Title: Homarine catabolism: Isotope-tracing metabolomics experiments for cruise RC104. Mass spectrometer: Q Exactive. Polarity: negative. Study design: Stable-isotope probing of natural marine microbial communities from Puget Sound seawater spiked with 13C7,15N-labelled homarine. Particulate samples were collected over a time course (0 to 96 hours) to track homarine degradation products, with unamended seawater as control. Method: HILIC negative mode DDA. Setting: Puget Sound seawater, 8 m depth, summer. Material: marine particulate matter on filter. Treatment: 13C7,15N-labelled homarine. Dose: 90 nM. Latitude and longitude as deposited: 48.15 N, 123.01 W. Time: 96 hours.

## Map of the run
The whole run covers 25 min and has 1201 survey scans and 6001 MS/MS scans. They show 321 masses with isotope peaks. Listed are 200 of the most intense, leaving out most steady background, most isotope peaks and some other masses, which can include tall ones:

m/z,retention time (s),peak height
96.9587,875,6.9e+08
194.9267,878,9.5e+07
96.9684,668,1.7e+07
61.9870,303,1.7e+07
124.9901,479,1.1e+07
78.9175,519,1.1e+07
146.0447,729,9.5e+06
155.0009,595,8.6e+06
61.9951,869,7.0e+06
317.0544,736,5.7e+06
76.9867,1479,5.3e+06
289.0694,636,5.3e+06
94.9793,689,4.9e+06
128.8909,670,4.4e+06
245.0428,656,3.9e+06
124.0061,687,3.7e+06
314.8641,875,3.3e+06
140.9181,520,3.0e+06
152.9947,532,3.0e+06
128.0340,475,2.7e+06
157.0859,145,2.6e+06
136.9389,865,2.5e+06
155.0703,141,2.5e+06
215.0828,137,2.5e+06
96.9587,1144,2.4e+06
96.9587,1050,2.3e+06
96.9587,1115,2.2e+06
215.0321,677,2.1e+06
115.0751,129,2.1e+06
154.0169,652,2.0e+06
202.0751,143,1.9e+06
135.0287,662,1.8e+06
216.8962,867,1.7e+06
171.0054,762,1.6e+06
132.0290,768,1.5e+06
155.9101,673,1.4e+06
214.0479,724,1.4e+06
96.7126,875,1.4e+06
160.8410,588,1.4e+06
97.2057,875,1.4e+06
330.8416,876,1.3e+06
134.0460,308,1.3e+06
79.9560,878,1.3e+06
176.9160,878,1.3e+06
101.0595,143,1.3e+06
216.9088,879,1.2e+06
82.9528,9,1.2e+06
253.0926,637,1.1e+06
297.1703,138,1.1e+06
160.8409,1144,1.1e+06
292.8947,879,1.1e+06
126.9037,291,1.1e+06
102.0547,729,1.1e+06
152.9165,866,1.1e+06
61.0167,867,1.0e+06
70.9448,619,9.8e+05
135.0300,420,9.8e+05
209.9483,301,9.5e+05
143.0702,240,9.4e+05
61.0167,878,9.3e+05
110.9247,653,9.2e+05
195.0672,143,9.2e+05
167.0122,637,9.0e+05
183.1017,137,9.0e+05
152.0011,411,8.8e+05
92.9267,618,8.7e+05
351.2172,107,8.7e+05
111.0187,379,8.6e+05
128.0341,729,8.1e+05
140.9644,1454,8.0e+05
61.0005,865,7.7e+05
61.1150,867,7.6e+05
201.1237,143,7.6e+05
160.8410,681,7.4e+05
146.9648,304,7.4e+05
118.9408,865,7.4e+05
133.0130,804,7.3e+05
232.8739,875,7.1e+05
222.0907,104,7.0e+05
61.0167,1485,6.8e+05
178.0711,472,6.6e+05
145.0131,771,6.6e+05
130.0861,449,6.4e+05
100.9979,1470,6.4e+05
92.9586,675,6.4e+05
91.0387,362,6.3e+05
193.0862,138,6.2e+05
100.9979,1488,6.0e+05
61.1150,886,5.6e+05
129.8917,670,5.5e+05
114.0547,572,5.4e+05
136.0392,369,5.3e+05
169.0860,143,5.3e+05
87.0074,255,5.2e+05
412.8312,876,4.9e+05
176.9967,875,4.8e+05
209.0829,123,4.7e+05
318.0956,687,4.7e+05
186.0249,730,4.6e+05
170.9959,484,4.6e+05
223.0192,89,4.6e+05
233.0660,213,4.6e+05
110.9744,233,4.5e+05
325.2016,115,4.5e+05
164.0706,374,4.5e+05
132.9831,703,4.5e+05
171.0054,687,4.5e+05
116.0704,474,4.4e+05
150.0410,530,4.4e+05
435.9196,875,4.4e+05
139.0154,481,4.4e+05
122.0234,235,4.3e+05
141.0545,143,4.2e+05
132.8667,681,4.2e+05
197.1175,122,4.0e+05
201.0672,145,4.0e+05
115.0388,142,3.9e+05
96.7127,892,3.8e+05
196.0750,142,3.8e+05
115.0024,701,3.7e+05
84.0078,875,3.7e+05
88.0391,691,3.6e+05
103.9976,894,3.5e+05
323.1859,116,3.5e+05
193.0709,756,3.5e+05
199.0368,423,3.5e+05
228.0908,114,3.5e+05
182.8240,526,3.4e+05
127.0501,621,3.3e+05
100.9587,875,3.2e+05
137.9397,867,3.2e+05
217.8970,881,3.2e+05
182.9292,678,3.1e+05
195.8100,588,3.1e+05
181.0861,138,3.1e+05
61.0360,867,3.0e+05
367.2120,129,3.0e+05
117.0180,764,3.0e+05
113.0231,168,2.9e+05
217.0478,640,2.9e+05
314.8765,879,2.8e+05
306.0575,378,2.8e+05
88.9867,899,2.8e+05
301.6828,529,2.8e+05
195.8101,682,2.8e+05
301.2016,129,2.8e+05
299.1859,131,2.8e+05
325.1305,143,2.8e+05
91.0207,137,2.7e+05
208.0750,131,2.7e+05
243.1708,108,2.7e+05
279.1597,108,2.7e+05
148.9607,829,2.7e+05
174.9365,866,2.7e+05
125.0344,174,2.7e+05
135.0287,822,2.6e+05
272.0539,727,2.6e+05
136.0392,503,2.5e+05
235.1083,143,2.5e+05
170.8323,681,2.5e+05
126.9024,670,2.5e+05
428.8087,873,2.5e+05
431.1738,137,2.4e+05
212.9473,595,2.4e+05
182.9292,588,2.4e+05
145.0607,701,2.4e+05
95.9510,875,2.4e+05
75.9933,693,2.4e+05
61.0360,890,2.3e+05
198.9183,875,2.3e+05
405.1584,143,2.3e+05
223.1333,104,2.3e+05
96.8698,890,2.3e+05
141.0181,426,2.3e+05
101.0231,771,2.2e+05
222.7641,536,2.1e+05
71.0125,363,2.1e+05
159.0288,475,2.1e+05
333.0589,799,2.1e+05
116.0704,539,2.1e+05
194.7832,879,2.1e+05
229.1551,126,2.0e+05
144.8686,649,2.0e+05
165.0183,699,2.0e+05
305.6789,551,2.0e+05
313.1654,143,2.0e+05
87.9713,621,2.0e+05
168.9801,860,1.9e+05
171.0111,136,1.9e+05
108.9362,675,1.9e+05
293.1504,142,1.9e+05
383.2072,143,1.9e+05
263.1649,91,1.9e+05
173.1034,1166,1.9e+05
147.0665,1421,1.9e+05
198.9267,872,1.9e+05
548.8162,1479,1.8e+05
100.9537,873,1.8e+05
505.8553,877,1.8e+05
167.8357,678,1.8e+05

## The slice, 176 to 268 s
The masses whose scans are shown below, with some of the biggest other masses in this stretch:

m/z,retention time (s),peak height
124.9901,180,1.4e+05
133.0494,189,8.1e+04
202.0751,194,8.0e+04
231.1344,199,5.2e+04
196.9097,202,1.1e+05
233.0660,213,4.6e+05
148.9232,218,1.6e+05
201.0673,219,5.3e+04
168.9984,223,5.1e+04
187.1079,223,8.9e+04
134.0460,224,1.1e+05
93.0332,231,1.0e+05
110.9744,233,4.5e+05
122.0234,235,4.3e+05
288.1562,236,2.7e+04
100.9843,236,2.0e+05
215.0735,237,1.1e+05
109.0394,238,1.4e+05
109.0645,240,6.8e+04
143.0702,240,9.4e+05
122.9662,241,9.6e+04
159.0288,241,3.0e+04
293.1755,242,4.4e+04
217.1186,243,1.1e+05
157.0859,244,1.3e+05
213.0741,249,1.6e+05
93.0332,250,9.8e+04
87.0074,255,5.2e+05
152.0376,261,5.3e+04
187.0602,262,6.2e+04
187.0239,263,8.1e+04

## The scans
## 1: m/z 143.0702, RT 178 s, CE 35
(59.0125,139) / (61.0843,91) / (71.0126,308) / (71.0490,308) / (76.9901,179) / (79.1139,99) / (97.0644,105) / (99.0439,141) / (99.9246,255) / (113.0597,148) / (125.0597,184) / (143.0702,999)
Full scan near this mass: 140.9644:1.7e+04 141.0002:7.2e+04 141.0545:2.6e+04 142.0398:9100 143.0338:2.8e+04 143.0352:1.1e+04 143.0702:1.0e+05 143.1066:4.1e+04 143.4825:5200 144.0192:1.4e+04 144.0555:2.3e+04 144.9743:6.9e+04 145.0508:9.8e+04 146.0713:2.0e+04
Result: Best ion formula, uncertain: C7H11O3-. This scan alone may not settle the call. Estimated probability 0.87.
Peak assignments:
m/z 143.0702 C7H11O3- (precursor)
m/z 125.0597 C7H9O2- (H2O lost)
m/z 113.0597 C6H9O2- (CH2O lost)
m/z 99.0439 C5H7O2- (C2H4O lost)
m/z 97.0644 C6H9O- (CH2O2 lost)
m/z 71.0490 C4H7O- (C3H4O2 lost)
m/z 71.0126 C3H3O2- (C4H8O lost)
m/z 59.0125 C2H3O2- (C5H8O lost)

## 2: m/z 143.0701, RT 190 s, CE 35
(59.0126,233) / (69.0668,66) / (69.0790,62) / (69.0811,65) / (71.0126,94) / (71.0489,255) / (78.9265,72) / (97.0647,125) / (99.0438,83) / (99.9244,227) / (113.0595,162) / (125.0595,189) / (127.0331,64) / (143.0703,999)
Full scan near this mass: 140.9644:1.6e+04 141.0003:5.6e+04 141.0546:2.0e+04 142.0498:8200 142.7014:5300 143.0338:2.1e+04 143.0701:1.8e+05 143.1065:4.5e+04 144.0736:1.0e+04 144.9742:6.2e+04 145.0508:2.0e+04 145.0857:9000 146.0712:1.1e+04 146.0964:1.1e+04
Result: Composition C7H11O3-; not identified further. Estimated probability 0.91.
Peak assignments:
m/z 143.0703 C7H11O3- (precursor)
m/z 125.0595 C7H9O2- (H2O lost)
m/z 113.0595 C6H9O2- (CH2O lost)
m/z 99.0438 C5H7O2- (C2H4O lost)
m/z 97.0647 C6H9O- (CH2O2 lost)
m/z 71.0489 C4H7O- (C3H4O2 lost)
m/z 71.0126 C3H3O2- (C4H8O lost)
m/z 59.0126 C2H3O2- (C5H8O lost)

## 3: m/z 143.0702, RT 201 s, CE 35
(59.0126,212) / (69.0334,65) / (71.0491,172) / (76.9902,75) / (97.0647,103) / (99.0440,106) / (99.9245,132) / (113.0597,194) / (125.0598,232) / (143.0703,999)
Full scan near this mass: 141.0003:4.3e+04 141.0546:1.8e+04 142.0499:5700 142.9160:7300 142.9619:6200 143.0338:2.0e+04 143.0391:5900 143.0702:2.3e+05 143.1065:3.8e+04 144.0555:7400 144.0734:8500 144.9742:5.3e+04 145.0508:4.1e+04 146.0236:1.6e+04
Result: Composition C7H11O3-; not identified further. Estimated probability 0.91.
Peak assignments:
m/z 143.0703 C7H11O3- (precursor)
m/z 125.0598 C7H9O2- (H2O lost)
m/z 113.0597 C6H9O2- (CH2O lost)
m/z 99.0440 C5H7O2- (C2H4O lost)
m/z 97.0647 C6H9O- (CH2O2 lost)
m/z 71.0491 C4H7O- (C3H4O2 lost)
m/z 69.0334 C4H5O- (C3H6O2 lost)
m/z 59.0126 C2H3O2- (C5H8O lost)

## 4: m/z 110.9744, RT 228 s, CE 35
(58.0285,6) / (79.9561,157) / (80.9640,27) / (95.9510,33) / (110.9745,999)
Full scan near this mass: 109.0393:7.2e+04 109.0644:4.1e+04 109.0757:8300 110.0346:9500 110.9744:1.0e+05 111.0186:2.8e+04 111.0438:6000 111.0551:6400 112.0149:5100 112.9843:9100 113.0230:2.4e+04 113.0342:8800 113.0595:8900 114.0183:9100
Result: Likely inorganic or metal-containing ion. Estimated probability 0.80.

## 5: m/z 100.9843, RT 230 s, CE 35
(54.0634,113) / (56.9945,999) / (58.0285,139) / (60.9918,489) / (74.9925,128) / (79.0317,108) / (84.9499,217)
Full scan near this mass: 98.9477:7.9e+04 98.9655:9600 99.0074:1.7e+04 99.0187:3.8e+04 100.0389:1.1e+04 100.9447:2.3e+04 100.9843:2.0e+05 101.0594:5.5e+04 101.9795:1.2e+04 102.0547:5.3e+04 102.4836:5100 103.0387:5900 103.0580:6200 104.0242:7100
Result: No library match. No formula scored well. Neutral losses: CO2 to 56.9945.

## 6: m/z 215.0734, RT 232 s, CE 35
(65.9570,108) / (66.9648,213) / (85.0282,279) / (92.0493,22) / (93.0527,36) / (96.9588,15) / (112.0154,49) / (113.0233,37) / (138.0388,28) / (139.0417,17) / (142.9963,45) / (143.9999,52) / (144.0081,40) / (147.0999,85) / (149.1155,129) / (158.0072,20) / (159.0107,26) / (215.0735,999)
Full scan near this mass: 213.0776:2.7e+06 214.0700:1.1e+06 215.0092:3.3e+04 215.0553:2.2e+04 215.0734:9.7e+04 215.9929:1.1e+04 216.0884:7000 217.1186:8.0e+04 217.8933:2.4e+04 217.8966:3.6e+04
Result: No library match. No formula scored well. Fragments with one fitting formula: 113.0233 C5H5O3-, 85.0282 C4H5O2-.

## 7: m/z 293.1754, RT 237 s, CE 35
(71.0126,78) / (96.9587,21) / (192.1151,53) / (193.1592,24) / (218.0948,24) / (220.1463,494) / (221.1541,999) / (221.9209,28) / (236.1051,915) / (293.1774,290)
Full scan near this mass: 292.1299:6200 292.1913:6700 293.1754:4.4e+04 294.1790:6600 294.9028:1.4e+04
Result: Composition C17H25O4-; not identified further. This scan alone may not settle the call.

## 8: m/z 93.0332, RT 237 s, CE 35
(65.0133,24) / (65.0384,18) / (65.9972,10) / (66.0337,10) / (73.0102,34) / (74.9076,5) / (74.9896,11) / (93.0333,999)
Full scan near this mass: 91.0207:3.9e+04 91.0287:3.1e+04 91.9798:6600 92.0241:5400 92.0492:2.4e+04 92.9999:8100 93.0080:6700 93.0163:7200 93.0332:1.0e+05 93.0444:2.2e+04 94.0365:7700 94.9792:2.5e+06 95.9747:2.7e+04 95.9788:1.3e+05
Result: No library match. No formula scored well. Neutral losses: CO to 65.0384. Fragments with one fitting formula: 65.0384 C5H5-.

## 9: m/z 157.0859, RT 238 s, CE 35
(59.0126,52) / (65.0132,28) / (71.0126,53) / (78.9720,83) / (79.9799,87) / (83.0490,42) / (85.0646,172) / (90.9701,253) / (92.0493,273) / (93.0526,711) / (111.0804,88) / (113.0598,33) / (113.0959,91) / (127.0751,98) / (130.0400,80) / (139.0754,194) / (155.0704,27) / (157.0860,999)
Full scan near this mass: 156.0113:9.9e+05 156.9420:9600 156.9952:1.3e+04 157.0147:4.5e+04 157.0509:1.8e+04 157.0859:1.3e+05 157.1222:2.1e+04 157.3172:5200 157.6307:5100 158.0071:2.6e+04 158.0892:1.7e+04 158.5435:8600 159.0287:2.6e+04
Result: Composition C8H13O3-; not identified further.

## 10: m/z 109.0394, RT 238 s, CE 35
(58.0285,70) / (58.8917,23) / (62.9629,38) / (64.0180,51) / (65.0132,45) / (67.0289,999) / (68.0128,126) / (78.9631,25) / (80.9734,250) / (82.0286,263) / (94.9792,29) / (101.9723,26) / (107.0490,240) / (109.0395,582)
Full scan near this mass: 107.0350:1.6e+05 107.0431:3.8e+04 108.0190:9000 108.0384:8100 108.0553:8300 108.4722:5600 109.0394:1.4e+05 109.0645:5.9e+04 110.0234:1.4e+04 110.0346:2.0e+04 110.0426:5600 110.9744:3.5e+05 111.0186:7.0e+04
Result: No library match. No formula scored well. Neutral losses: HCN to 82.0286, C2H2O to 67.0289. Fragments with one fitting formula: 82.0286 C4H4NO-, 68.0128 C3H2NO-, 67.0289 C3H3N2-, 64.0180 C4H2N-.

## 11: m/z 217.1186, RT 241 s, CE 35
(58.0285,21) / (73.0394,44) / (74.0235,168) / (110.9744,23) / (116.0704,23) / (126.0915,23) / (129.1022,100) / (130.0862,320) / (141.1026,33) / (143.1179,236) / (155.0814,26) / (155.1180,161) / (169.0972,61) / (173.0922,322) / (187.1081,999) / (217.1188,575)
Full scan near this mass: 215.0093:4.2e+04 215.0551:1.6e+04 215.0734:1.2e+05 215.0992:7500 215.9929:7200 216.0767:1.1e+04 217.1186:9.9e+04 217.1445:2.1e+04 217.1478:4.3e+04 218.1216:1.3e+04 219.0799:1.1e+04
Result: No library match. No formula scored well. Neutral losses: C2H2O3 to 143.1179. Fragments with one fitting formula: 155.1180 C8H15N2O-, 143.1179 C7H15N2O-, 130.0862 C6H12NO2-, 129.1022 C6H13N2O-, 74.0235 C2H4NO2-.

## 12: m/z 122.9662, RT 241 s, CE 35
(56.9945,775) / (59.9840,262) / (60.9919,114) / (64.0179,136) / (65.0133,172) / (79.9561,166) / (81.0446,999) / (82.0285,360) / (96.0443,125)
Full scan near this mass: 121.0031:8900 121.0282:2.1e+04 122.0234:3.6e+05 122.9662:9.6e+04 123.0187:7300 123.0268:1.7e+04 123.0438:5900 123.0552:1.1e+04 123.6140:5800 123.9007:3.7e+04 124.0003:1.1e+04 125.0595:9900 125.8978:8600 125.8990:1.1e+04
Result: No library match. No formula scored well.

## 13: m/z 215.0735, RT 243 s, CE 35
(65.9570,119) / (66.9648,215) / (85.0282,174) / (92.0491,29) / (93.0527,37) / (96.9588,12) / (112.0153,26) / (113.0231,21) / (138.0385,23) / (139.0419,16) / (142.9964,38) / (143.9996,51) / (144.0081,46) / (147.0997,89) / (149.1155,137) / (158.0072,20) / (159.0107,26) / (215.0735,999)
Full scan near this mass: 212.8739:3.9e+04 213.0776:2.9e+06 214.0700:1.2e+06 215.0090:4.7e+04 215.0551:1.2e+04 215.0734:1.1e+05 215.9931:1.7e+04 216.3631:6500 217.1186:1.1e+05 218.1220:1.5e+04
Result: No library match. No formula scored well. Neutral losses: C4H8 to 159.0107. Fragments with one fitting formula: 113.0231 C5H5O3-, 85.0282 C4H5O2-.

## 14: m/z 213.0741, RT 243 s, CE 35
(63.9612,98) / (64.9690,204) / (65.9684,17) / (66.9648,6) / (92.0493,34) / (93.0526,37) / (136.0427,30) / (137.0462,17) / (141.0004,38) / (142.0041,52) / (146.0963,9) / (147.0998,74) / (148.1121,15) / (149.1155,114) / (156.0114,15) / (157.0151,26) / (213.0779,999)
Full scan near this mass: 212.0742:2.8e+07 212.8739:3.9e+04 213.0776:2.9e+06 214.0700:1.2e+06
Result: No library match. No formula scored well. Fragments with one fitting formula: 92.0493 C6H6N-. The spectrum may be mixed.

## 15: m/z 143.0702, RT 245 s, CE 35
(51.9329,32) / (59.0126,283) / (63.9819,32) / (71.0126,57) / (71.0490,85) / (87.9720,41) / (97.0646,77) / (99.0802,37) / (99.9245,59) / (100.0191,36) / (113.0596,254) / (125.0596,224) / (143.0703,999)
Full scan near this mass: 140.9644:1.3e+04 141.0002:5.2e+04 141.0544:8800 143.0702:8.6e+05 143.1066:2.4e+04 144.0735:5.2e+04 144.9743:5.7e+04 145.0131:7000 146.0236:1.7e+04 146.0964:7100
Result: Composition C7H11O3-; not identified further. Estimated probability 0.91.
Peak assignments:
m/z 143.0703 C7H11O3- (precursor)
m/z 125.0596 C7H9O2- (H2O lost)
m/z 113.0596 C6H9O2- (CH2O lost)
m/z 99.0802 C6H11O- (CO2 lost)
m/z 97.0646 C6H9O- (CH2O2 lost)
m/z 71.0490 C4H7O- (C3H4O2 lost)
m/z 71.0126 C3H3O2- (C4H8O lost)
m/z 59.0126 C2H3O2- (C5H8O lost)

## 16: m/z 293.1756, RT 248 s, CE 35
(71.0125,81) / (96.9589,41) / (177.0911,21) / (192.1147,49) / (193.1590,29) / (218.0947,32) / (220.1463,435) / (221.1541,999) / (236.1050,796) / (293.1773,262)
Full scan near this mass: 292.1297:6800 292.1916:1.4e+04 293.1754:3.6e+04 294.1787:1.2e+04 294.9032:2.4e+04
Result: Composition C17H25O4-; not identified further. This scan alone may not settle the call.

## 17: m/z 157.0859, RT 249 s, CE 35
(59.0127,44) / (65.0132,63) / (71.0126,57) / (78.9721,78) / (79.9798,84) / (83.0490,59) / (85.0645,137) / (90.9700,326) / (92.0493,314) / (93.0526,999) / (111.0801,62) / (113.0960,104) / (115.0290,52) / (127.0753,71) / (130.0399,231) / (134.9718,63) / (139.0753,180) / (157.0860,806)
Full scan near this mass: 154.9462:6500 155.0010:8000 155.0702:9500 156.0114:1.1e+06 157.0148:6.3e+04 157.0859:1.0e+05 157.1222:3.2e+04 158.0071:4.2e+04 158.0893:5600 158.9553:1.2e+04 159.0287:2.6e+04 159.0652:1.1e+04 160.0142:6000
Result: Composition C8H13O3-; not identified further.

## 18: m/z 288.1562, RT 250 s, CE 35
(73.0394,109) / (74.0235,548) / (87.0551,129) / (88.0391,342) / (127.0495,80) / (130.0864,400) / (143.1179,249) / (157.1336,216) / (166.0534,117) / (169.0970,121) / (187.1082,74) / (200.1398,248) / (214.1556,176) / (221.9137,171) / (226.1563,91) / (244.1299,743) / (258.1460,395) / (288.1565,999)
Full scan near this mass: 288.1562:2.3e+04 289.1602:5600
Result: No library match. Candidate ion formulas, none certain: C12H22N3O5- 0.49. Fragments with one fitting formula: 157.1336 C8H17N2O-, 143.1179 C7H15N2O-, 130.0864 C6H12NO2-, 127.0495 C5H7N2O2-, 88.0391 C3H6NO2-, 87.0551 C3H7N2O-, 74.0235 C2H4NO2-, 73.0394 C2H5N2O-.

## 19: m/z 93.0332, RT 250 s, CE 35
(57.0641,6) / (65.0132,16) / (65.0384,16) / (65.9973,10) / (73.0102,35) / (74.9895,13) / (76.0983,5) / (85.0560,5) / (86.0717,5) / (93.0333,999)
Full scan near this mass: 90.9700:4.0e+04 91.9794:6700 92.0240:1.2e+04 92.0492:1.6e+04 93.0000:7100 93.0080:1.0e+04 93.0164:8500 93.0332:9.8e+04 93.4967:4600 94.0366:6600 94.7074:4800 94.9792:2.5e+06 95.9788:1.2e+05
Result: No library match. No formula scored well. Neutral losses: CO to 65.0384. Fragments with one fitting formula: 65.0384 C5H5-.

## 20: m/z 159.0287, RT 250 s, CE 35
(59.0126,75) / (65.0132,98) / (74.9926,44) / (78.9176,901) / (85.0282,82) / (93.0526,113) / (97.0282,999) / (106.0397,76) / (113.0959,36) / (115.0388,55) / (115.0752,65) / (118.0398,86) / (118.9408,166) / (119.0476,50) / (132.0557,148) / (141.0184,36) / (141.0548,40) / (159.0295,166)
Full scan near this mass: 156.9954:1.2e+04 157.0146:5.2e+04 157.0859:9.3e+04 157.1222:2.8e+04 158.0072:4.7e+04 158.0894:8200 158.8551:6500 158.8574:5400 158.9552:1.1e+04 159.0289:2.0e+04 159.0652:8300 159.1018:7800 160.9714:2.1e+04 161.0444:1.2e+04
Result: Best ion formula, uncertain: C6H7O5-. The spectrum may be mixed.

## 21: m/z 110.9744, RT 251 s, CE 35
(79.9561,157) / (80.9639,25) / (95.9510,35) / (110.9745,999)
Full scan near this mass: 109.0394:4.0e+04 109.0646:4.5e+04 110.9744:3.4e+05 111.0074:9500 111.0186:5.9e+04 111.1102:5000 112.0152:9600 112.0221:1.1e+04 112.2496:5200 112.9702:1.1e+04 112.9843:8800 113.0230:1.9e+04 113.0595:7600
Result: Likely inorganic or metal-containing ion. Estimated probability 0.80.

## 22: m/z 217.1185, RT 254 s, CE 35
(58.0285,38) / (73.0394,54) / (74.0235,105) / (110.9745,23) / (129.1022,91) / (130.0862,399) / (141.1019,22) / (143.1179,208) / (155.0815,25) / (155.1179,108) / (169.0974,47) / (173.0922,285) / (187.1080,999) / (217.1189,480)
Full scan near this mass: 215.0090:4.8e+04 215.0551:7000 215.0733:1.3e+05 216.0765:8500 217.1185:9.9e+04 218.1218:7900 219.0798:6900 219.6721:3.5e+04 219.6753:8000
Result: Likely formula C9H18N2O4 ([M-H]-, ion C9H17N2O4-). Estimated probability 0.98. Likely class: Carboxylic acids and derivatives.
Ranked candidates for C9H18N2O4 [M-H]-:
Leu-Ser, CC(C)CC(N)C(=O)NC(CO)C(=O)O 0.16
isoleucylserine, CCC(C)C(N)C(=O)NC(CO)C(=O)O 0.11
none of these 0.73
Peak assignments:
m/z 217.1189 C9H17N2O4- (precursor)
m/z 173.0922 C7H13N2O3- (C2H4O lost)
m/z 169.0974 C8H13N2O2- (CH4O2 lost)
m/z 155.1179 C8H15N2O- (CH2O3 lost)
m/z 143.1179 C7H15N2O- (C2H2O3 lost)
m/z 130.0862 C6H12NO2- (C3H5NO2 lost)
m/z 129.1022 C6H13N2O- (C3H4O3 lost)
m/z 74.0235 C2H4NO2- (C7H13NO2 lost)
m/z 73.0394 C2H5N2O- (C7H12O3 lost)

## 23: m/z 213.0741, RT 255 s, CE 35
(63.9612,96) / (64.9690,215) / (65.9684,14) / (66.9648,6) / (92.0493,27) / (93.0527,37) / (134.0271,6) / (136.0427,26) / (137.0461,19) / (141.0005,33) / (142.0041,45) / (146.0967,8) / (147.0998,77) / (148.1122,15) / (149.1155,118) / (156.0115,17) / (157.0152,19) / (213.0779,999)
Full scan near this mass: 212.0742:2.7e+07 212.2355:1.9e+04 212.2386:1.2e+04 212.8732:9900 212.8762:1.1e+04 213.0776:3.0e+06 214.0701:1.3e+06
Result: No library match. No formula scored well. Fragments with one fitting formula: 92.0493 C6H6N-. The spectrum may be mixed.

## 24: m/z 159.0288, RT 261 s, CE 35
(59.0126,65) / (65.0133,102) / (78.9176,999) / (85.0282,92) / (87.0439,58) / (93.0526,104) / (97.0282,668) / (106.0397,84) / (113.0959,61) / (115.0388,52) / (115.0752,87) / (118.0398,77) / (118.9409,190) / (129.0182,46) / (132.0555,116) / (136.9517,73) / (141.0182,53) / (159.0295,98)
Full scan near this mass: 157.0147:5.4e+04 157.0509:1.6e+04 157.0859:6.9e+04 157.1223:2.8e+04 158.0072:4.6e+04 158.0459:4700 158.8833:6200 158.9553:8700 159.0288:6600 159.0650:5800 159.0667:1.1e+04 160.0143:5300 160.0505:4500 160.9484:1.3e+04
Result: Best ion formula, uncertain: C6H7O5-. Much of the strong signal is not assigned to this ion. The spectrum may be mixed.

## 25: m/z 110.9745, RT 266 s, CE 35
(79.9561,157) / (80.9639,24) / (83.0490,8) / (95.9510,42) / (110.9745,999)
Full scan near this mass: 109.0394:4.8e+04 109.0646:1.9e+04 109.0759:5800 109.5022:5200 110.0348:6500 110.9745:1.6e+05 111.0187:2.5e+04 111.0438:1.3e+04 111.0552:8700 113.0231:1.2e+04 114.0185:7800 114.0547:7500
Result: Likely inorganic or metal-containing ion. Estimated probability 0.80.

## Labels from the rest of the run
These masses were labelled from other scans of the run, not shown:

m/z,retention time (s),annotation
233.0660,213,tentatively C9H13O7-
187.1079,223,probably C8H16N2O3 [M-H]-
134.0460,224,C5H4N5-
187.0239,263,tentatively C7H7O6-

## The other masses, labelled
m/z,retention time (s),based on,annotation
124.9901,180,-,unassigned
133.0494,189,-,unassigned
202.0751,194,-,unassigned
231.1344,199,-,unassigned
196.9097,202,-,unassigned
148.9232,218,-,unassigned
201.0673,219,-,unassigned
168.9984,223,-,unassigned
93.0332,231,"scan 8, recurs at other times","unassigned (perhaps background, or a peak's tail)"
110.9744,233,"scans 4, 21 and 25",probably an inorganic or metal-containing ion
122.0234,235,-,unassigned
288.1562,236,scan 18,unassigned
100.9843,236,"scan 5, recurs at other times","unassigned (perhaps background, or a peak's tail)"
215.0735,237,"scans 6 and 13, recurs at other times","unassigned (perhaps background, or a peak's tail)"
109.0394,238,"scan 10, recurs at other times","unassigned (perhaps background, or a peak's tail)"
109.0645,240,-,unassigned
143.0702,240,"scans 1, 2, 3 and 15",tentatively C7H11O3-
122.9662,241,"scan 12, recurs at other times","unassigned (perhaps background, or a peak's tail)"
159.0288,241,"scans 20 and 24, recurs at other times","tentatively C6H7O5- (the spectrum may be mixed) (perhaps background, or a peak's tail)"
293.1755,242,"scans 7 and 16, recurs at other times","probably C17H25O4- (perhaps background, or a peak's tail)"
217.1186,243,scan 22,probably C9H18N2O4 [M-H]-
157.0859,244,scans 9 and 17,probably C8H13O3-
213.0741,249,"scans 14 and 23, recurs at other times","unassigned (perhaps background, or a peak's tail)"
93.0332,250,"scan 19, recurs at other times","unassigned (perhaps background, or a peak's tail)"
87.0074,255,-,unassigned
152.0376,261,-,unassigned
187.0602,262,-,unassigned